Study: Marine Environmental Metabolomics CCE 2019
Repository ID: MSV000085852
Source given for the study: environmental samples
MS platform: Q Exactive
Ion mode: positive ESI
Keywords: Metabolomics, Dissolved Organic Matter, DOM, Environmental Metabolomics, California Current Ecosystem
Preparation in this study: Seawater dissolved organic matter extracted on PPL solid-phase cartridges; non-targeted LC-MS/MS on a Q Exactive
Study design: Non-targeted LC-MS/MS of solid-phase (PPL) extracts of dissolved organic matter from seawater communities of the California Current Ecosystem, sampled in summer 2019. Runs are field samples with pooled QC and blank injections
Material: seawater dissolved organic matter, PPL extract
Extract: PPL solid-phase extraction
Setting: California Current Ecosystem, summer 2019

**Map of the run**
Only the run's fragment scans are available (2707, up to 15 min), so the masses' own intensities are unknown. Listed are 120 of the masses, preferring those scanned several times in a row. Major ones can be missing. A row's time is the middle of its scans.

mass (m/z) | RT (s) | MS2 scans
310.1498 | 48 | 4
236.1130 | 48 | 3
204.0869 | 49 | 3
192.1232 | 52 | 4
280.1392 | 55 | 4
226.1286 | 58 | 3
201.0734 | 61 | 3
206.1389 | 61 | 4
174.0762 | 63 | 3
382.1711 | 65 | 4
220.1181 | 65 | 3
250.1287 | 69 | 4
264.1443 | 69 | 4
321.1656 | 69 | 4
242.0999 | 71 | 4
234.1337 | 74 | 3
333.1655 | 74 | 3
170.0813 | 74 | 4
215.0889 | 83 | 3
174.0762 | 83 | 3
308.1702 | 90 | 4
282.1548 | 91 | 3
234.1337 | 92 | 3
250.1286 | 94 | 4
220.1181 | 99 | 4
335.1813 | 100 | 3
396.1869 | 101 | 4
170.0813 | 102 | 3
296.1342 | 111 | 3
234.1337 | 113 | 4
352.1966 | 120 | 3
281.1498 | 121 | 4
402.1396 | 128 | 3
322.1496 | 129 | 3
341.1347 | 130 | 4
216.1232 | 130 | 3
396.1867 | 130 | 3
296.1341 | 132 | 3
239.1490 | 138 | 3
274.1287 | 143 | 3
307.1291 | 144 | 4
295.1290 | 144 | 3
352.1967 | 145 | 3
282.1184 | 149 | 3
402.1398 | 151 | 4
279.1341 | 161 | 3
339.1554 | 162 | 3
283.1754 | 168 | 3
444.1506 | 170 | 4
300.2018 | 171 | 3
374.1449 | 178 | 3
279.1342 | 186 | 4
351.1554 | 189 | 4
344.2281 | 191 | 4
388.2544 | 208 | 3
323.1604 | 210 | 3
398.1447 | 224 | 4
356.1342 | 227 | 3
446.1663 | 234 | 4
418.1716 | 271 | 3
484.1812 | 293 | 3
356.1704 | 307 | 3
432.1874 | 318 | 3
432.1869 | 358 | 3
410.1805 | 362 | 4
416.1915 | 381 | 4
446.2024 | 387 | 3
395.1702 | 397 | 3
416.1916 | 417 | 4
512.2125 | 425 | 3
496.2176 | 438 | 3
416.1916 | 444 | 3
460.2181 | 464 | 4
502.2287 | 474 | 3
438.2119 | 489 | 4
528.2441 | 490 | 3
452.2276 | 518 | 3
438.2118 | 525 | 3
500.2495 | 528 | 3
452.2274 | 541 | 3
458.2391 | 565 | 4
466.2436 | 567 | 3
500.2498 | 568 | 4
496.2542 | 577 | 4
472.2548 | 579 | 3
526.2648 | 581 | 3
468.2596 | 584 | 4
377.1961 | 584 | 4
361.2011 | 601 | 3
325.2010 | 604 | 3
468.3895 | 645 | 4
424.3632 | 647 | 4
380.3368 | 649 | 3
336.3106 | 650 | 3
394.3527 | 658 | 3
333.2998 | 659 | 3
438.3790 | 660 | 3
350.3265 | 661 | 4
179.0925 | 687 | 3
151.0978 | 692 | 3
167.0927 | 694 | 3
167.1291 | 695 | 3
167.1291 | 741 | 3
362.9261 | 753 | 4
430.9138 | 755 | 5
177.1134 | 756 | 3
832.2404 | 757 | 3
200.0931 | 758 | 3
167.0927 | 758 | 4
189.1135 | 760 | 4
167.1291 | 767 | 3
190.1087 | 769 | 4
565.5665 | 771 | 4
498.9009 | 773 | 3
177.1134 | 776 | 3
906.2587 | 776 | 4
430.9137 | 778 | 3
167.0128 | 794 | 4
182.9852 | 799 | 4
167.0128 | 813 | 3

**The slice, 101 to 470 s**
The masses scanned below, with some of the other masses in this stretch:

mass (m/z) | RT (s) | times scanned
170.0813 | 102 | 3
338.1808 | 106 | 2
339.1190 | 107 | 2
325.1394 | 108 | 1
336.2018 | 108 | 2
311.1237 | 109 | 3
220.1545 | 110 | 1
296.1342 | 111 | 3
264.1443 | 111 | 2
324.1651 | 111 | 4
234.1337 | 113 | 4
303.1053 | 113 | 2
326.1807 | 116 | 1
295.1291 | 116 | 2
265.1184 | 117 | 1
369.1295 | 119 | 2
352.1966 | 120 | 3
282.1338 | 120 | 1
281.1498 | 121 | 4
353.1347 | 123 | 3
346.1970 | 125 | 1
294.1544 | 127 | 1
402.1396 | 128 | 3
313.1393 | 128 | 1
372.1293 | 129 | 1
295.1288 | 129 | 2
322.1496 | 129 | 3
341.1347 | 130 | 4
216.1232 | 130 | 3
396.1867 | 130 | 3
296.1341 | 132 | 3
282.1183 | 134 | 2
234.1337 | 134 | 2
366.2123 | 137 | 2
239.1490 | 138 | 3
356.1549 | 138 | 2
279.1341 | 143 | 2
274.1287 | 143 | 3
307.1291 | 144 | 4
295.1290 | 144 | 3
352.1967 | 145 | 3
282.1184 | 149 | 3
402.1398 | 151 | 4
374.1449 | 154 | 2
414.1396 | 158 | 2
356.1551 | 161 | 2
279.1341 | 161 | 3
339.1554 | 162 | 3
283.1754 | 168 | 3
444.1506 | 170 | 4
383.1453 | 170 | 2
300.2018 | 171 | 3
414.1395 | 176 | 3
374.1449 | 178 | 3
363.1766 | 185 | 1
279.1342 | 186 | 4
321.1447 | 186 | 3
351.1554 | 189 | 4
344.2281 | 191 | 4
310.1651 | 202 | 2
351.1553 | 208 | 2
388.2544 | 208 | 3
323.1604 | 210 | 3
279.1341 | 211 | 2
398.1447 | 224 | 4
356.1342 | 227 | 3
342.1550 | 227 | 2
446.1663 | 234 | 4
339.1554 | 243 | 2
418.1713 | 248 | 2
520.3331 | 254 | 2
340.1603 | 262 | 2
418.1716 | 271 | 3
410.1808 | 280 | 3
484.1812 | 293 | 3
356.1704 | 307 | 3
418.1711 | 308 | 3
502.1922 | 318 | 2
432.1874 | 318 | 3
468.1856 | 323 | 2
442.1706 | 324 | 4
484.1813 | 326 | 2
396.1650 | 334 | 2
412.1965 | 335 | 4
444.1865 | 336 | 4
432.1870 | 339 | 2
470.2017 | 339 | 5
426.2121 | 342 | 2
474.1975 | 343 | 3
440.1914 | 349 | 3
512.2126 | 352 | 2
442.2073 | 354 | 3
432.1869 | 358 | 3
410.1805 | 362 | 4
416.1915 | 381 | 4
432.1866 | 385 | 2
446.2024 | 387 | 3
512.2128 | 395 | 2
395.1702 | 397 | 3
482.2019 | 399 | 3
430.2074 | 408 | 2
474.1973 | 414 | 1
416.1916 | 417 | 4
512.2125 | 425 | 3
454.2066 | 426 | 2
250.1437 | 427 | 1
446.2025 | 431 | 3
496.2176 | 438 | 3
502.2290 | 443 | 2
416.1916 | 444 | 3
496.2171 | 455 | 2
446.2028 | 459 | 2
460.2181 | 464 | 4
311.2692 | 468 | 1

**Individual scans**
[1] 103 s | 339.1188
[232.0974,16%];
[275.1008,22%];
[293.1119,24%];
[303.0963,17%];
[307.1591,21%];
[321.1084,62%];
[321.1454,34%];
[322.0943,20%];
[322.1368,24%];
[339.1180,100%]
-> Tentative composition C15H19N2O7+. Estimated probability 0.65.
Assigned peaks: 339.1180 C15H19N2O7+ precursor; 322.0943 C15H16NO7+ (loss of NH3); 321.1084 C15H17N2O6+ (loss of H2O); 275.1008 C11H17NO7+•; 232.0974 C13H14NO3+ (loss of C2H5NO4)

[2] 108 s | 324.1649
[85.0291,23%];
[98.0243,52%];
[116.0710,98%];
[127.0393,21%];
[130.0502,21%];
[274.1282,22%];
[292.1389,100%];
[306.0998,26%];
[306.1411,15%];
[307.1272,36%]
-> Tentative composition C13H26NO8+. Another ion of the same compound would help confirm this. Estimated probability 0.50.
Assigned peaks: 130.0502 C5H8NO3+ (loss of C8H18O5); 127.0393 C6H7O3+; 116.0710 C5H10NO2+; 98.0243 C4H4NO2+; 85.0291 C4H5O2+

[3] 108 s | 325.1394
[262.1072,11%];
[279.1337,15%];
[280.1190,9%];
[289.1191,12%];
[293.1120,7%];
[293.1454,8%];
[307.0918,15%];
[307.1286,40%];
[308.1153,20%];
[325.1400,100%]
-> Composition C15H21N2O6+; not identified further. Estimated probability 0.96.
Assigned peaks: 325.1400 C15H21N2O6+ precursor; 308.1153 C15H18NO6+ (loss of NH3); 289.1191 C15H17N2O4+ (loss of 2 H2O); 280.1190 C14H18NO5+ (loss of CH3NO)

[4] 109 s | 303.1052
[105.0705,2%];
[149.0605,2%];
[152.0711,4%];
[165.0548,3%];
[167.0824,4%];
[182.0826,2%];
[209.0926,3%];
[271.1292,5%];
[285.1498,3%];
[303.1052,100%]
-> Composition C11H20NaO8+; not identified further. Another ion of the same compound would help confirm this.

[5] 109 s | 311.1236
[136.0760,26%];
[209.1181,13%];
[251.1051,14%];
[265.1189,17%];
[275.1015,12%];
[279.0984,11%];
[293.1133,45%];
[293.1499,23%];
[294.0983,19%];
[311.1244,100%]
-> [M+H]+ of C14H18N2O6; a weak lead is NC(=O)CCC(NC(Cc1ccc(O)cc1)C(=O)O)C(=O)O or something close to it. Estimated probability 0.54. Class: Carboxylic acids and derivatives.
Possible structures for C14H18N2O6 [M+H]+ (probability): NC(=O)CCC(NC(Cc1ccc(O)cc1)C(=O)O)C(=O)O, p=0.17; not listed, p=0.83
Assigned peaks: 311.1244 C14H19N2O6+ precursor; 294.0983 C14H16NO6+ (loss of NH3); 293.1133 C14H17N2O5+ (loss of H2O); 279.0984 C13H15N2O5+ (loss of CH4O); 265.1189 C13H17N2O4+ (loss of CH2O2); 209.1181 C12H17O3+ (loss of C2H2N2O3); 136.0760 C8H10NO+ (loss of C6H9NO5)

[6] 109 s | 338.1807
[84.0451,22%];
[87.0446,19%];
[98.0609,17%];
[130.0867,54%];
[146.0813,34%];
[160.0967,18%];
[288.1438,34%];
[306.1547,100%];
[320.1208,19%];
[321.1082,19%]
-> Likely formula C14H27NO8 ([M+H]+, ion C14H28NO8+). Estimated probability 0.84.
Assigned peaks: 306.1547 C13H24NO7+ (loss of CH4O); 160.0967 C7H14NO3+ (loss of C7H14O5); 146.0813 C6H12NO3+ (loss of C8H16O5); 130.0867 C6H12NO2+; 98.0609 C5H8NO+; 87.0446 C4H7O2+; 84.0451 C4H6NO+

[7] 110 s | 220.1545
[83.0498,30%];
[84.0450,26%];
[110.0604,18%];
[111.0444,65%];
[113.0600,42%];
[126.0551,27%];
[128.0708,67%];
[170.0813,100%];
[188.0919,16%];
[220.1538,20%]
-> Likely formula C10H21NO4 ([M+H]+, ion C10H22NO4+).

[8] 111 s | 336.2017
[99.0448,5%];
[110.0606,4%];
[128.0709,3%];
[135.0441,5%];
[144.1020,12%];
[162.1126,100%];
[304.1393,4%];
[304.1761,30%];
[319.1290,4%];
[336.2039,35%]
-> Likely formula C15H29NO7 ([M+H]+, ion C15H30NO7+). Estimated probability 0.71.
Assigned peaks: 336.2039 C15H30NO7+ precursor; 304.1761 C14H26NO6+ (loss of CH4O); 162.1126 C7H16NO3+ (loss of C8H14O4); 144.1020 C7H14NO2+ (loss of C8H16O5); 135.0441 C8H7O2+; 110.0606 C6H8NO+; 99.0448 C5H7O2+

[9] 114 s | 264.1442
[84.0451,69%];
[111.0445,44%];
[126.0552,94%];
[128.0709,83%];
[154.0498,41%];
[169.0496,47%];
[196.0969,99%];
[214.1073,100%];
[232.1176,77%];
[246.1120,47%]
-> Likely formula C11H21NO6 ([M+H]+, ion C11H22NO6+). Estimated probability 0.90. Class: Organooxygen compounds.
Assigned peaks: 214.1073 C10H16NO4+; 196.0969 C10H14NO3+; 169.0496 C8H9O4+; 128.0709 C6H10NO2+ (loss of C5H12O4); 126.0552 C6H8NO2+; 111.0445 C6H7O2+; 84.0451 C4H6NO+ (loss of C7H16O5)

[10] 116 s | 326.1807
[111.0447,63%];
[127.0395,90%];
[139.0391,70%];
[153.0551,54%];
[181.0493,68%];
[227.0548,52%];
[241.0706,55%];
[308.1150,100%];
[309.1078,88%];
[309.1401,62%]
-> Low-mass fragments fit 153.0551 C8H9O3+, 127.0395 C6H7O3+, 111.0447 C6H7O2+. No confident formula. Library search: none.

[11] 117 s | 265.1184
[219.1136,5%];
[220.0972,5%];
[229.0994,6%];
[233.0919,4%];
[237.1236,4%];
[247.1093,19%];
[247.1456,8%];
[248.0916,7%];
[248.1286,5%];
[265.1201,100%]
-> Likely formula C13H16N2O4 ([M+H]+, ion C13H17N2O4+). Estimated probability 0.71.
Possible structures for C13H16N2O4 [M+H]+ (probability): COc1ccc(C2=NNC(=O)CC2CO)cc1OC, p=0.10; not listed, p=0.90
Assigned peaks: 265.1201 C13H17N2O4+ precursor; 247.1093 C13H15N2O3+ (loss of H2O); 237.1236 C12H17N2O3+ (loss of CO); 220.0972 C12H14NO3+ (loss of CH3NO); 219.1136 C12H15N2O2+ (loss of CH2O2)

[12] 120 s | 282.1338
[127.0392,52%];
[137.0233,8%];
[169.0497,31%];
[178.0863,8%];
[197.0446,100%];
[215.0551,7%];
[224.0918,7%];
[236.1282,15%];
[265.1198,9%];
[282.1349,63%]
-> Likely CC(=O)CC(C)NC(Cc1ccc(O)c(O)c1)C(=O)O or a close isomer (C14H19NO5, [M+H]+). Estimated probability 0.70.
Assigned peaks: 282.1349 C14H20NO5+ precursor; 236.1282 C13H18NO3+ (loss of CH2O2); 224.0918 C11H14NO4+ (loss of C3H6O); 197.0446 C9H9O5+ (loss of C5H11N); 178.0863 C10H12NO2+ (loss of C4H8O3); 169.0497 C8H9O4+ (loss of C6H11NO); 137.0233 C7H5O3+ (loss of C7H15NO2); 127.0392 C6H7O3+ (loss of C8H13NO2)

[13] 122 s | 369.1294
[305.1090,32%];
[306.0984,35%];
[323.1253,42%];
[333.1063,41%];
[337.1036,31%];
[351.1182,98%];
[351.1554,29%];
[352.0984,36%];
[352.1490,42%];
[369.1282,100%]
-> Losses from the precursor: CH4O to 337.1036, CH2O2 to 323.1253. No confident formula. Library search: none.

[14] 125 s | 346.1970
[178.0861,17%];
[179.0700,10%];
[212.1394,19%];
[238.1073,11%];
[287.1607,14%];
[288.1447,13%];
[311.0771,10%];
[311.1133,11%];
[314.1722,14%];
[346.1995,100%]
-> Tentative composition C15H28N3O6+. Estimated probability 0.75.
Assigned peaks: 346.1995 C15H28N3O6+ precursor; 314.1722 C14H24N3O5+ (loss of CH4O); 288.1447 C13H22NO6+ (loss of C2H6N2); 287.1607 C13H23N2O5+ (loss of C2H5NO); 212.1394 C10H18N3O2+ (loss of C5H10O4); 178.0861 C10H12NO2+

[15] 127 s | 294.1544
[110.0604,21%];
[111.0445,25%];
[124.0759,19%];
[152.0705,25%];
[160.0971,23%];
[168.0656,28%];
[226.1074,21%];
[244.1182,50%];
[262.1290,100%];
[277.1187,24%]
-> Likely formula C12H23NO7 ([M+H]+, ion C12H24NO7+). A better scan would help confirm this. Estimated probability 0.84.
Assigned peaks: 262.1290 C11H20NO6+ (loss of CH4O); 244.1182 C11H18NO5+; 226.1074 C11H16NO4+; 160.0971 C7H14NO3+ (loss of C5H10O4); 152.0705 C8H10NO2+; 124.0759 C7H10NO+; 111.0445 C6H7O2+; 110.0604 C6H8NO+

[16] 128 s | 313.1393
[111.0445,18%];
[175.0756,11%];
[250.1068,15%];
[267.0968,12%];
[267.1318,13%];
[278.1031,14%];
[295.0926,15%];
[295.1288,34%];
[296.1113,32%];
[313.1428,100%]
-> Losses from the precursor: H2O to 295.1288, H2O + NH3 to 278.1031. Low-mass fragments fit 111.0445 C6H7O2+. No confident formula. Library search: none.

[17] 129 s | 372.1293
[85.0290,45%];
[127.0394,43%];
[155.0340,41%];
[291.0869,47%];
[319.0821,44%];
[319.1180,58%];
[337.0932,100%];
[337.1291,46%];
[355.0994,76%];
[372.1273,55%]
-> Losses from the precursor: H2O + NH3 to 337.0932. Low-mass fragments fit 127.0394 C6H7O3+, 85.0290 C4H5O2+. No confident formula. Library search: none.

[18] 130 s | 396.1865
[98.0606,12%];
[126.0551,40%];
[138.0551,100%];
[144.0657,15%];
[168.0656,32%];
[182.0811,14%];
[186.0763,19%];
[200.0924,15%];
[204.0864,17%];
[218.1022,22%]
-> [M+H]+ of C16H29NO10; a weak lead is COC1OC(C)C(OC2OC(CO)C(O)C(OC)C2NC(C)=O)C(O)C1O or something close to it. Estimated probability 0.50. Class: Organooxygen compounds.
Assigned peaks: 218.1022 C9H16NO5+ (loss of C7H14O5); 200.0924 C9H14NO4+ (loss of C7H16O6); 186.0763 C8H12NO4+; 182.0811 C9H12NO3+; 168.0656 C8H10NO3+; 144.0657 C6H10NO3+; 138.0551 C7H8NO2+; 126.0551 C6H8NO2+; 98.0606 C5H8NO+

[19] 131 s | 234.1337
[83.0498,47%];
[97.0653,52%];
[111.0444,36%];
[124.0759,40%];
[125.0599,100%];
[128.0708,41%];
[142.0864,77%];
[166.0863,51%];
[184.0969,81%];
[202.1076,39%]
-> [M+H]+ of C10H19NO5; a weak lead is N-(4-hydroxy-2,5-dimethoxy-6-methyloxan-3-yl)acetamide, COC1OC(C)C(OC)C(O)C1NC(C)=O or something close to it. Estimated probability 0.51. Class: Organooxygen compounds.
Assigned peaks: 202.1076 C9H16NO4+ (loss of CH4O); 184.0969 C9H14NO3+; 166.0863 C9H12NO2+; 142.0864 C7H12NO2+ (loss of C3H8O3); 128.0708 C6H10NO2+ (loss of C4H10O3); 125.0599 C7H9O2+; 124.0759 C7H10NO+; 111.0444 C6H7O2+; 97.0653 C6H9O+ (loss of C4H11NO4); 83.0498 C5H7O+ (loss of C5H13NO4)

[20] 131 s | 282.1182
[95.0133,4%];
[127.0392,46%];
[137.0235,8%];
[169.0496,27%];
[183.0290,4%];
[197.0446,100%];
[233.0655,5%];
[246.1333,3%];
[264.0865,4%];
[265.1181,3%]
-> Likely formula C10H16O8 ([M+NH4]+, ion C10H20NO8+). Estimated probability 0.89.
Assigned peaks: 233.0655 C9H13O7+; 197.0446 C9H9O5+; 169.0496 C8H9O4+; 137.0235 C7H5O3+; 127.0392 C6H7O3+

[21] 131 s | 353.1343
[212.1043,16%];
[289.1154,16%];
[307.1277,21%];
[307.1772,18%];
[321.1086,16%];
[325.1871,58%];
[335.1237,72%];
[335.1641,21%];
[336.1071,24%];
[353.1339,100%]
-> Tentative composition C16H21N2O7+. Estimated probability 0.85.
Assigned peaks: 353.1339 C16H21N2O7+ precursor; 335.1237 C16H19N2O6+ (loss of H2O); 321.1086 C15H17N2O6+ (loss of CH4O); 212.1043 C11H16O4+•

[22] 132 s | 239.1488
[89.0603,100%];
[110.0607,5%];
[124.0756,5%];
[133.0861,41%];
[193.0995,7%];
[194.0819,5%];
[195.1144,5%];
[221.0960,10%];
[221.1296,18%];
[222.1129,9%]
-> Low-mass fragments fit 89.0603 C4H9O2+. Often a marker: 89.0603 (polyethylene glycol unit); isomers are possible. Candidate ion formulas, none certain: C10H23O6+ 0.31. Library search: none.

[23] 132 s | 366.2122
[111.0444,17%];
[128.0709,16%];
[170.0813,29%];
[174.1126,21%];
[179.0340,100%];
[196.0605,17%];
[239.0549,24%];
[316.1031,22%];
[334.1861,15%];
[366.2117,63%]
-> Likely formula C16H31NO8 ([M+H]+, ion C16H32NO8+). A better scan would help confirm this. Estimated probability 0.83.
Assigned peaks: 366.2117 C16H32NO8+ precursor; 334.1861 C15H28NO7+ (loss of CH4O); 196.0605 C9H10NO4+; 179.0340 C9H7O4+; 174.1126 C8H16NO3+ (loss of C8H16O5); 170.0813 C8H12NO3+; 128.0709 C6H10NO2+; 111.0444 C6H7O2+

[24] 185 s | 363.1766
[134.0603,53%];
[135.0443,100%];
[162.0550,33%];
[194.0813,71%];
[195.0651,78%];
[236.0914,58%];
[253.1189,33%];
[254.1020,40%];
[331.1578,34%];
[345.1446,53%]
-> Likely formula C15H26N2O8 ([M+H]+, ion C15H27N2O8+). Estimated probability 0.78.
Assigned peaks: 345.1446 C15H23NO8+•; 253.1189 C12H17N2O4+; 195.0651 C10H11O4+; 194.0813 C10H12NO3+; 162.0550 C9H8NO2+; 135.0443 C8H7O2+; 134.0603 C8H8NO+

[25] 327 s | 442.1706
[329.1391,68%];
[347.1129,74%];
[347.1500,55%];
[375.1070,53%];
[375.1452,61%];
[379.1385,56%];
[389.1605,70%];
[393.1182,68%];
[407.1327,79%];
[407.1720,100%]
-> Likely formula C20H24O10 ([M+NH4]+, ion C20H28NO10+). Estimated probability 0.96.
Assigned peaks: 393.1182 C19H21O9+; 347.1500 C19H23O6+ (loss of CH5NO4); 347.1129 C18H19O7+; 329.1391 C19H21O5+

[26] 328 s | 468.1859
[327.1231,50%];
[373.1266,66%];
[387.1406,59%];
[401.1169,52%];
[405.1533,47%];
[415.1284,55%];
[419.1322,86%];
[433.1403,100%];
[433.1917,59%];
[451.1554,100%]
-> Tentative composition C22H30NO10+.

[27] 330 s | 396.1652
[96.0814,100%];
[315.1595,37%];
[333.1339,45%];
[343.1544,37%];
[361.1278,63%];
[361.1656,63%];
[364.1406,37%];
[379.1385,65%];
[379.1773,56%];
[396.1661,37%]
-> Tentative composition C19H26NO8+. Estimated probability 0.89.
Assigned peaks: 396.1661 C19H26NO8+ precursor; 364.1406 C18H22NO7+ (loss of CH4O); 333.1339 C18H21O6+ (loss of CH5NO2)

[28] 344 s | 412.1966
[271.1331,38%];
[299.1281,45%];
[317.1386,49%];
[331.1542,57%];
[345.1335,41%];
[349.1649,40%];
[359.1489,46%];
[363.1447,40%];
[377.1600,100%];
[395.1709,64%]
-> Likely formula C20H26O8 ([M+NH4]+, ion C20H30NO8+). Estimated probability 0.99.
Assigned peaks: 395.1709 C20H27O8+ (loss of NH3); 377.1600 C20H25O7+ (loss of H2O + NH3); 363.1447 C19H23O7+; 359.1489 C20H23O6+ (loss of 2 H2O + NH3); 349.1649 C19H25O6+ (loss of CH5NO2); 345.1335 C19H21O6+; 331.1542 C19H23O5+; 317.1386 C18H21O5+; 299.1281 C18H19O4+; 271.1331 C17H19O3+

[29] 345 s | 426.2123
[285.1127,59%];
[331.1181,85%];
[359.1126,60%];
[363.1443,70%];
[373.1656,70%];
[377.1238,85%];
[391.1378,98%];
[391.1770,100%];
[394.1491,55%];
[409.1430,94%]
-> Composition C21H32NO8+; not identified further. Estimated probability 0.99.
Assigned peaks: 391.1770 C21H27O7+ (loss of H2O + NH3); 373.1656 C21H25O6+ (loss of 2 H2O + NH3); 363.1443 C19H23O7+; 331.1181 C18H19O6+

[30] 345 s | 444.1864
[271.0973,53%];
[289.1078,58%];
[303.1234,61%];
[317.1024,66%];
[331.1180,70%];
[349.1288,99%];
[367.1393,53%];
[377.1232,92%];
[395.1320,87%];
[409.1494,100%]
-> Likely formula C20H26O10 ([M+NH4]+, ion C20H30NO10+). Estimated probability 0.99.
Assigned peaks: 409.1494 C20H25O9+ (loss of H2O + NH3); 377.1232 C19H21O8+; 367.1393 C18H23O8+ (loss of C2H7NO2); 349.1288 C18H21O7+; 331.1180 C18H19O6+; 317.1024 C17H17O6+; 303.1234 C17H19O5+

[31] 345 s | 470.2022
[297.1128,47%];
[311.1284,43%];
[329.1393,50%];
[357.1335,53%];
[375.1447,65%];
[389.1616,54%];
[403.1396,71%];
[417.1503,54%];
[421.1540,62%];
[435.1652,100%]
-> Likely formula C22H28O10 ([M+NH4]+, ion C22H32NO10+). Estimated probability 0.97.
Assigned peaks: 435.1652 C22H27O9+ (loss of H2O + NH3); 403.1396 C21H23O8+; 389.1616 C21H25O7+; 375.1447 C20H23O7+; 357.1335 C20H21O6+; 329.1393 C19H21O5+; 311.1284 C19H19O4+

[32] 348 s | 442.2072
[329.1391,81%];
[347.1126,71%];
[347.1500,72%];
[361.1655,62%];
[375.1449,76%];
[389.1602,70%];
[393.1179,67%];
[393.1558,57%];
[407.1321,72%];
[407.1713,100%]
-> Likely formula C21H28O9 ([M+NH4]+, ion C21H32NO9+). Estimated probability 0.96.
Assigned peaks: 407.1713 C21H27O8+ (loss of H2O + NH3); 393.1558 C20H25O8+; 389.1602 C21H25O7+ (loss of 2 H2O + NH3); 375.1449 C20H23O7+; 361.1655 C20H25O6+; 347.1500 C19H23O6+; 347.1126 C18H19O7+; 329.1391 C19H21O5+

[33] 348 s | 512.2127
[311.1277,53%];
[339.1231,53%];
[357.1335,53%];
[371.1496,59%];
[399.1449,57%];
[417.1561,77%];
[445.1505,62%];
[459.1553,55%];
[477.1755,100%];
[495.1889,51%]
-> Composition C24H34NO11+; not identified further. Estimated probability 1.00.
Assigned peaks: 495.1889 C24H31O11+ (loss of NH3); 477.1755 C24H29O10+ (loss of H2O + NH3); 445.1505 C23H25O9+; 417.1561 C22H25O8+; 399.1449 C22H23O7+; 371.1496 C21H23O6+

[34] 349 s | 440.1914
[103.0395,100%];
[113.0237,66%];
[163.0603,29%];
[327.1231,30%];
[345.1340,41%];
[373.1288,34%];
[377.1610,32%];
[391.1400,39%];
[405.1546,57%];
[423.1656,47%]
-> Likely formula C21H26O9 ([M+NH4]+, ion C21H30NO9+). Estimated probability 0.94.
Assigned peaks: 423.1656 C21H27O9+ (loss of NH3); 405.1546 C21H25O8+ (loss of H2O + NH3); 391.1400 C20H23O8+; 377.1610 C20H25O7+ (loss of CH5NO2); 373.1288 C20H21O7+; 345.1340 C19H21O6+; 327.1231 C19H19O5+; 163.0603 C6H11O5+; 113.0237 C5H5O3+; 103.0395 C4H7O3+

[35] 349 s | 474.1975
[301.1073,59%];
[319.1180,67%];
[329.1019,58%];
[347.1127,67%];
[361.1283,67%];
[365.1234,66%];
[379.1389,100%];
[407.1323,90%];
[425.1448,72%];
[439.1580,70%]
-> Likely formula C21H28O11 ([M+NH4]+, ion C21H32NO11+). Estimated probability 0.93.
Assigned peaks: 425.1448 C20H25O10+; 379.1389 C19H23O8+; 365.1234 C18H21O8+; 361.1283 C19H21O7+; 347.1127 C18H19O7+; 329.1019 C18H17O6+

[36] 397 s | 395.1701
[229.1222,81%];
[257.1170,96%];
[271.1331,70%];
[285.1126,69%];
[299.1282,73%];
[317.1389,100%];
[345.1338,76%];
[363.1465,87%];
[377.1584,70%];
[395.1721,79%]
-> Likely formula C20H26O8 ([M+H]+, ion C20H27O8+). Estimated probability 0.96.
Assigned peaks: 395.1721 C20H27O8+ precursor; 363.1465 C19H23O7+ (loss of CH4O); 345.1338 C19H21O6+; 317.1389 C18H21O5+ (loss of C2H6O3); 299.1282 C18H19O4+; 285.1126 C17H17O4+; 271.1331 C17H19O3+ (loss of C3H8O5)

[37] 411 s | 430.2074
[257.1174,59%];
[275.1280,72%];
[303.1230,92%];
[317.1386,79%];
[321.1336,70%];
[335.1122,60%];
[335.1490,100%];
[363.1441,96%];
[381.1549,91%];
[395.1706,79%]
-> Likely formula C20H28O9 ([M+NH4]+, ion C20H32NO9+). Estimated probability 0.98.
Assigned peaks: 395.1706 C20H27O8+ (loss of H2O + NH3); 381.1549 C19H25O8+; 363.1441 C19H23O7+; 335.1490 C18H23O6+; 321.1336 C17H21O6+; 317.1386 C18H21O5+; 303.1230 C17H19O5+

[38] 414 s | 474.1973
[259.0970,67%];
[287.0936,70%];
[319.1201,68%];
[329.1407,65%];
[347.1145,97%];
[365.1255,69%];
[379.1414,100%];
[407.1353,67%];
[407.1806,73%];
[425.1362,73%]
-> Composition C21H32NO11+; not identified further. Estimated probability 0.97.
Assigned peaks: 407.1806 C17H29NO10+•; 407.1353 C20H23O9+; 379.1414 C19H23O8+; 365.1255 C18H21O8+; 347.1145 C18H19O7+; 329.1407 C19H21O5+; 259.0970 C15H15O4+

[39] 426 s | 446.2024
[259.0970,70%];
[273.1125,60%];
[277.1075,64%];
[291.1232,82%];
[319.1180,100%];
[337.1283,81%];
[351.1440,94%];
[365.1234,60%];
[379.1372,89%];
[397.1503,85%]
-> Likely formula C20H28O10 ([M+NH4]+, ion C20H32NO10+). Estimated probability 0.98.
Assigned peaks: 397.1503 C19H25O9+; 365.1234 C18H21O8+; 351.1440 C18H23O7+; 337.1283 C17H21O7+; 319.1180 C17H19O6+

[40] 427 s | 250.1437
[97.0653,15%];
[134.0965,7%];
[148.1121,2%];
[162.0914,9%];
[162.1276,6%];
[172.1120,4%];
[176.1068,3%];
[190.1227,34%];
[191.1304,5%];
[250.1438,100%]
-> Composition C14H20NO3+; not identified further. Estimated probability 1.00.
Assigned peaks: 250.1438 C14H20NO3+ precursor; 191.1304 C12H17NO+•; 190.1227 C12H16NO+ (loss of C2H4O2); 176.1068 C11H14NO+ (loss of C3H6O2); 172.1120 C12H14N+ (loss of C2H6O3); 162.1276 C11H16N+ (loss of C3H4O3); 162.0914 C10H12NO+ (loss of C4H8O2); 148.1121 C10H14N+ (loss of C4H6O3); 134.0965 C9H12N+ (loss of C5H8O3); 97.0653 C6H9O+ (loss of C8H11NO2)

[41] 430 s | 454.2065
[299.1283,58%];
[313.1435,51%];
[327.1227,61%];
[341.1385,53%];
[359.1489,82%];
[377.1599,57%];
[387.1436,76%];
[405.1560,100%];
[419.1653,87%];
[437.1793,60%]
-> Composition C22H32NO9+; not identified further. Estimated probability 1.00.
Assigned peaks: 405.1560 C21H25O8+; 377.1599 C20H25O7+ (loss of C2H7NO2); 359.1489 C20H23O6+; 341.1385 C20H21O5+; 327.1227 C19H19O5+; 313.1435 C19H21O4+

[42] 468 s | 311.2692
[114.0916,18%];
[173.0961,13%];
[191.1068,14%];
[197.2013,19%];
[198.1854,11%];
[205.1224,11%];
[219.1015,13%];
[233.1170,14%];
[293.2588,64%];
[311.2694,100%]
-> Composition C18H35N2O2+; not identified further. A better scan would help confirm this. Estimated probability 0.95.
Possible structures for C18H34N2O2 [M+H]+ (probability): 1,8-diazacycloicosane-2,9-dione, O=C1CCCCCCCCCCCNC(=O)CCCCCN1, p=0.39; not listed, p=0.61
Assigned peaks: 311.2694 C18H35N2O2+ precursor; 293.2588 C18H33N2O+ (loss of H2O); 198.1854 C12H24NO+ (loss of C6H11NO); 197.2013 C12H25N2+ (loss of C6H10O2); 114.0916 C6H12NO+ (loss of C12H23NO)

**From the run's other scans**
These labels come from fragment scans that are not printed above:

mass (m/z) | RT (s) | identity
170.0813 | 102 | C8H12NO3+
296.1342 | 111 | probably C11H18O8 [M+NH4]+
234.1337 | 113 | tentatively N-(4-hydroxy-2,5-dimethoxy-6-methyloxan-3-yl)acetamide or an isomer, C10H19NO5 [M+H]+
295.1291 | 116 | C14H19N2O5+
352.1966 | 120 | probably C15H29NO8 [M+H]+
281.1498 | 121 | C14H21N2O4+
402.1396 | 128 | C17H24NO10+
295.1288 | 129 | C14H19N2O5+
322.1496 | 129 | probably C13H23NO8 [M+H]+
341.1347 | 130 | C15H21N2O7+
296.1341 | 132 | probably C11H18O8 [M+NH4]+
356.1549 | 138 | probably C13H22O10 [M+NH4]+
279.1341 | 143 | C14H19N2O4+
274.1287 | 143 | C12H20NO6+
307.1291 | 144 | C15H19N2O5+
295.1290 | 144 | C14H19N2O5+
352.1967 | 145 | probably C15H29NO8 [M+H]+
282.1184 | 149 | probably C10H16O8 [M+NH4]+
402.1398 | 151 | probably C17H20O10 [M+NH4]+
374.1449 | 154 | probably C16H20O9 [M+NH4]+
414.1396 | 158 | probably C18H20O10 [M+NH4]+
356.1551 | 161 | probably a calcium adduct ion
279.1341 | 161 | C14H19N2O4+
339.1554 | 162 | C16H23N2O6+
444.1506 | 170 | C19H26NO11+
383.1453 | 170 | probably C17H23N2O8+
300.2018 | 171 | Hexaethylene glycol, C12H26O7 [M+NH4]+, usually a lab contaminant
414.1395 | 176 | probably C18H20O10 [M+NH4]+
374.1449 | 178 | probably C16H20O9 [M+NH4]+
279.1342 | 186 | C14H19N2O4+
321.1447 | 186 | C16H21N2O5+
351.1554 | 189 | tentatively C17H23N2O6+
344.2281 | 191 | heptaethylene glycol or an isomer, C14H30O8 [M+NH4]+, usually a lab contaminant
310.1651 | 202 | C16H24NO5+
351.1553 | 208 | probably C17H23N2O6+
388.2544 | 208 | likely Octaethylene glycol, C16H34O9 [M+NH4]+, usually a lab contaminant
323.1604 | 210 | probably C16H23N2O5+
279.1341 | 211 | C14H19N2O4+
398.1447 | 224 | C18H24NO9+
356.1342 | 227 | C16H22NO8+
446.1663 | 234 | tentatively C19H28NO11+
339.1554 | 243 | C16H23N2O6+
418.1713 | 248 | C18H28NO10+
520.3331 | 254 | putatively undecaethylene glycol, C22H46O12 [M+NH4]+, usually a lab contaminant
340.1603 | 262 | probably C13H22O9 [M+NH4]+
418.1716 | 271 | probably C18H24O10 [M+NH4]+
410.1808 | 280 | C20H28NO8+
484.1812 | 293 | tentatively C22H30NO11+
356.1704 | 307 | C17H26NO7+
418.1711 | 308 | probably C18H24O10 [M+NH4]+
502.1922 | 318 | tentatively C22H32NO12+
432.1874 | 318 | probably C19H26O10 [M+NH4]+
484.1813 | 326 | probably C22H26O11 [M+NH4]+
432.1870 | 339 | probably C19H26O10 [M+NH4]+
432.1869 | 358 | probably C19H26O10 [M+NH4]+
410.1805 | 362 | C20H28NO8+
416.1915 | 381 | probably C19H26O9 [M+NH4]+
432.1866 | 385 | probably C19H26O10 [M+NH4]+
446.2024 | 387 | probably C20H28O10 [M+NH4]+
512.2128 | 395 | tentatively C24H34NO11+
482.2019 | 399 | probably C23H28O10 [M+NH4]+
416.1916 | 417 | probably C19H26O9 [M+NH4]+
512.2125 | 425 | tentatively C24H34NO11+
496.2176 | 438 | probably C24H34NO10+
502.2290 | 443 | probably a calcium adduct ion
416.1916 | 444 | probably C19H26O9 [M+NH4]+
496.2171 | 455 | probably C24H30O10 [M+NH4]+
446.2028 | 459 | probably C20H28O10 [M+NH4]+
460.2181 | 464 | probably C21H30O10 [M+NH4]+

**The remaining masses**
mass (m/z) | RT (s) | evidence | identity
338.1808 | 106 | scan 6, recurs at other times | probably C14H27NO8 [M+H]+ (perhaps background, or a peak's tail)
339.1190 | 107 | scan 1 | tentatively C15H19N2O7+
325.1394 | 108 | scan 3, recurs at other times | C15H21N2O6+ (perhaps background, or a peak's tail)
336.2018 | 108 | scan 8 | probably C15H29NO7 [M+H]+
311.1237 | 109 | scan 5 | tentatively NC(=O)CCC(NC(Cc1ccc(O)cc1)C(=O)O)C(=O)O or an isomer, C14H18N2O6 [M+H]+
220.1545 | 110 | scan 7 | probably C10H21NO4 [M+H]+
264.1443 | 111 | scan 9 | probably C11H21NO6 [M+H]+
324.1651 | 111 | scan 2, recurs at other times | tentatively C13H26NO8+ (perhaps background, or a peak's tail)
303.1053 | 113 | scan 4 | probably C11H20NaO8+
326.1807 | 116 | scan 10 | unlabelled
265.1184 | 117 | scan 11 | probably C13H16N2O4 [M+H]+
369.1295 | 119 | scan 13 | unlabelled
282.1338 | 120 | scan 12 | likely CC(=O)CC(C)NC(Cc1ccc(O)c(O)c1)C(=O)O or an isomer, C14H19NO5 [M+H]+
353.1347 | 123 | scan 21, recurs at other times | tentatively C16H21N2O7+ (perhaps background, or a peak's tail)
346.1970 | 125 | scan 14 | tentatively C15H28N3O6+
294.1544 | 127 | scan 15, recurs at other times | probably C12H23NO7 [M+H]+ (perhaps background, or a peak's tail)
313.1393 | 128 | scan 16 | unlabelled
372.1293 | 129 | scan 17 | unlabelled
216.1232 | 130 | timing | probably [M+H-H2O]+ of the molecule that gives 234.1337 (C10H19NO5)
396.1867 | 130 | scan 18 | tentatively COC1OC(C)C(OC2OC(CO)C(O)C(OC)C2NC(C)=O)C(O)C1O or an isomer, C16H29NO10 [M+H]+
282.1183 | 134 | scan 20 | probably C10H16O8 [M+NH4]+
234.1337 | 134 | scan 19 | tentatively N-(4-hydroxy-2,5-dimethoxy-6-methyloxan-3-yl)acetamide or an isomer, C10H19NO5 [M+H]+
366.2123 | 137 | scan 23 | probably C16H31NO8 [M+H]+
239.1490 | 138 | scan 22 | unlabelled
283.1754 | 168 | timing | probably [M+H]+ of the molecule that gives 300.2018 (Hexaethylene glycol), usually a lab contaminant
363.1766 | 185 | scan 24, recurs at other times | probably C15H26N2O8 [M+H]+ (perhaps background, or a peak's tail)
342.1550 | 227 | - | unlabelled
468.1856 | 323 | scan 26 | tentatively C22H30NO10+
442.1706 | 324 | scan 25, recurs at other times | probably C20H24O10 [M+NH4]+ (perhaps background, or a peak's tail)
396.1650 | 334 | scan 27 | tentatively C19H26NO8+
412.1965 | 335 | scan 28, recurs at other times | probably C20H26O8 [M+NH4]+ (perhaps background, or a peak's tail)
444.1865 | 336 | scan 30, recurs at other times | probably C20H26O10 [M+NH4]+ (perhaps background, or a peak's tail)
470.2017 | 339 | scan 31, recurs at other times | probably C22H28O10 [M+NH4]+ (perhaps background, or a peak's tail)
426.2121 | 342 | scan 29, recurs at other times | C21H32NO8+ (perhaps background, or a peak's tail)
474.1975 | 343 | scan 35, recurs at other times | probably C21H28O11 [M+NH4]+ (perhaps background, or a peak's tail)
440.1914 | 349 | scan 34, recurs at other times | probably C21H26O9 [M+NH4]+ (perhaps background, or a peak's tail)
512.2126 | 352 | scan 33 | C24H34NO11+
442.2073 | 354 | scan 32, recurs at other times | probably C21H28O9 [M+NH4]+ (perhaps background, or a peak's tail)
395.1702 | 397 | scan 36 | probably C20H26O8 [M+H]+
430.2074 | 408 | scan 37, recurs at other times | probably C20H28O9 [M+NH4]+ (perhaps background, or a peak's tail)
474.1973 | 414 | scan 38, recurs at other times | C21H32NO11+ (perhaps background, or a peak's tail)
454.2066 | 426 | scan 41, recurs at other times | C22H32NO9+ (perhaps background, or a peak's tail)
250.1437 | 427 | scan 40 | C14H20NO3+
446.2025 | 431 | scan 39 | probably C20H28O10 [M+NH4]+
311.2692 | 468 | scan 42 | probably C18H35N2O2+

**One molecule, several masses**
- At 134 s, 2 masses probably come from one molecule, tentatively N-(4-hydroxy-2,5-dimethoxy-6-methyloxan-3-yl)acetamide or an isomer (C10H19NO5): 234.1337 [M+H]+ and 216.1232 [M+H-H2O]+.
- At 171 s, 2 masses probably come from one molecule, Hexaethylene glycol (C12H26O7), usually a lab contaminant: 300.2018 [M+NH4]+ and 283.1754 [M+H]+.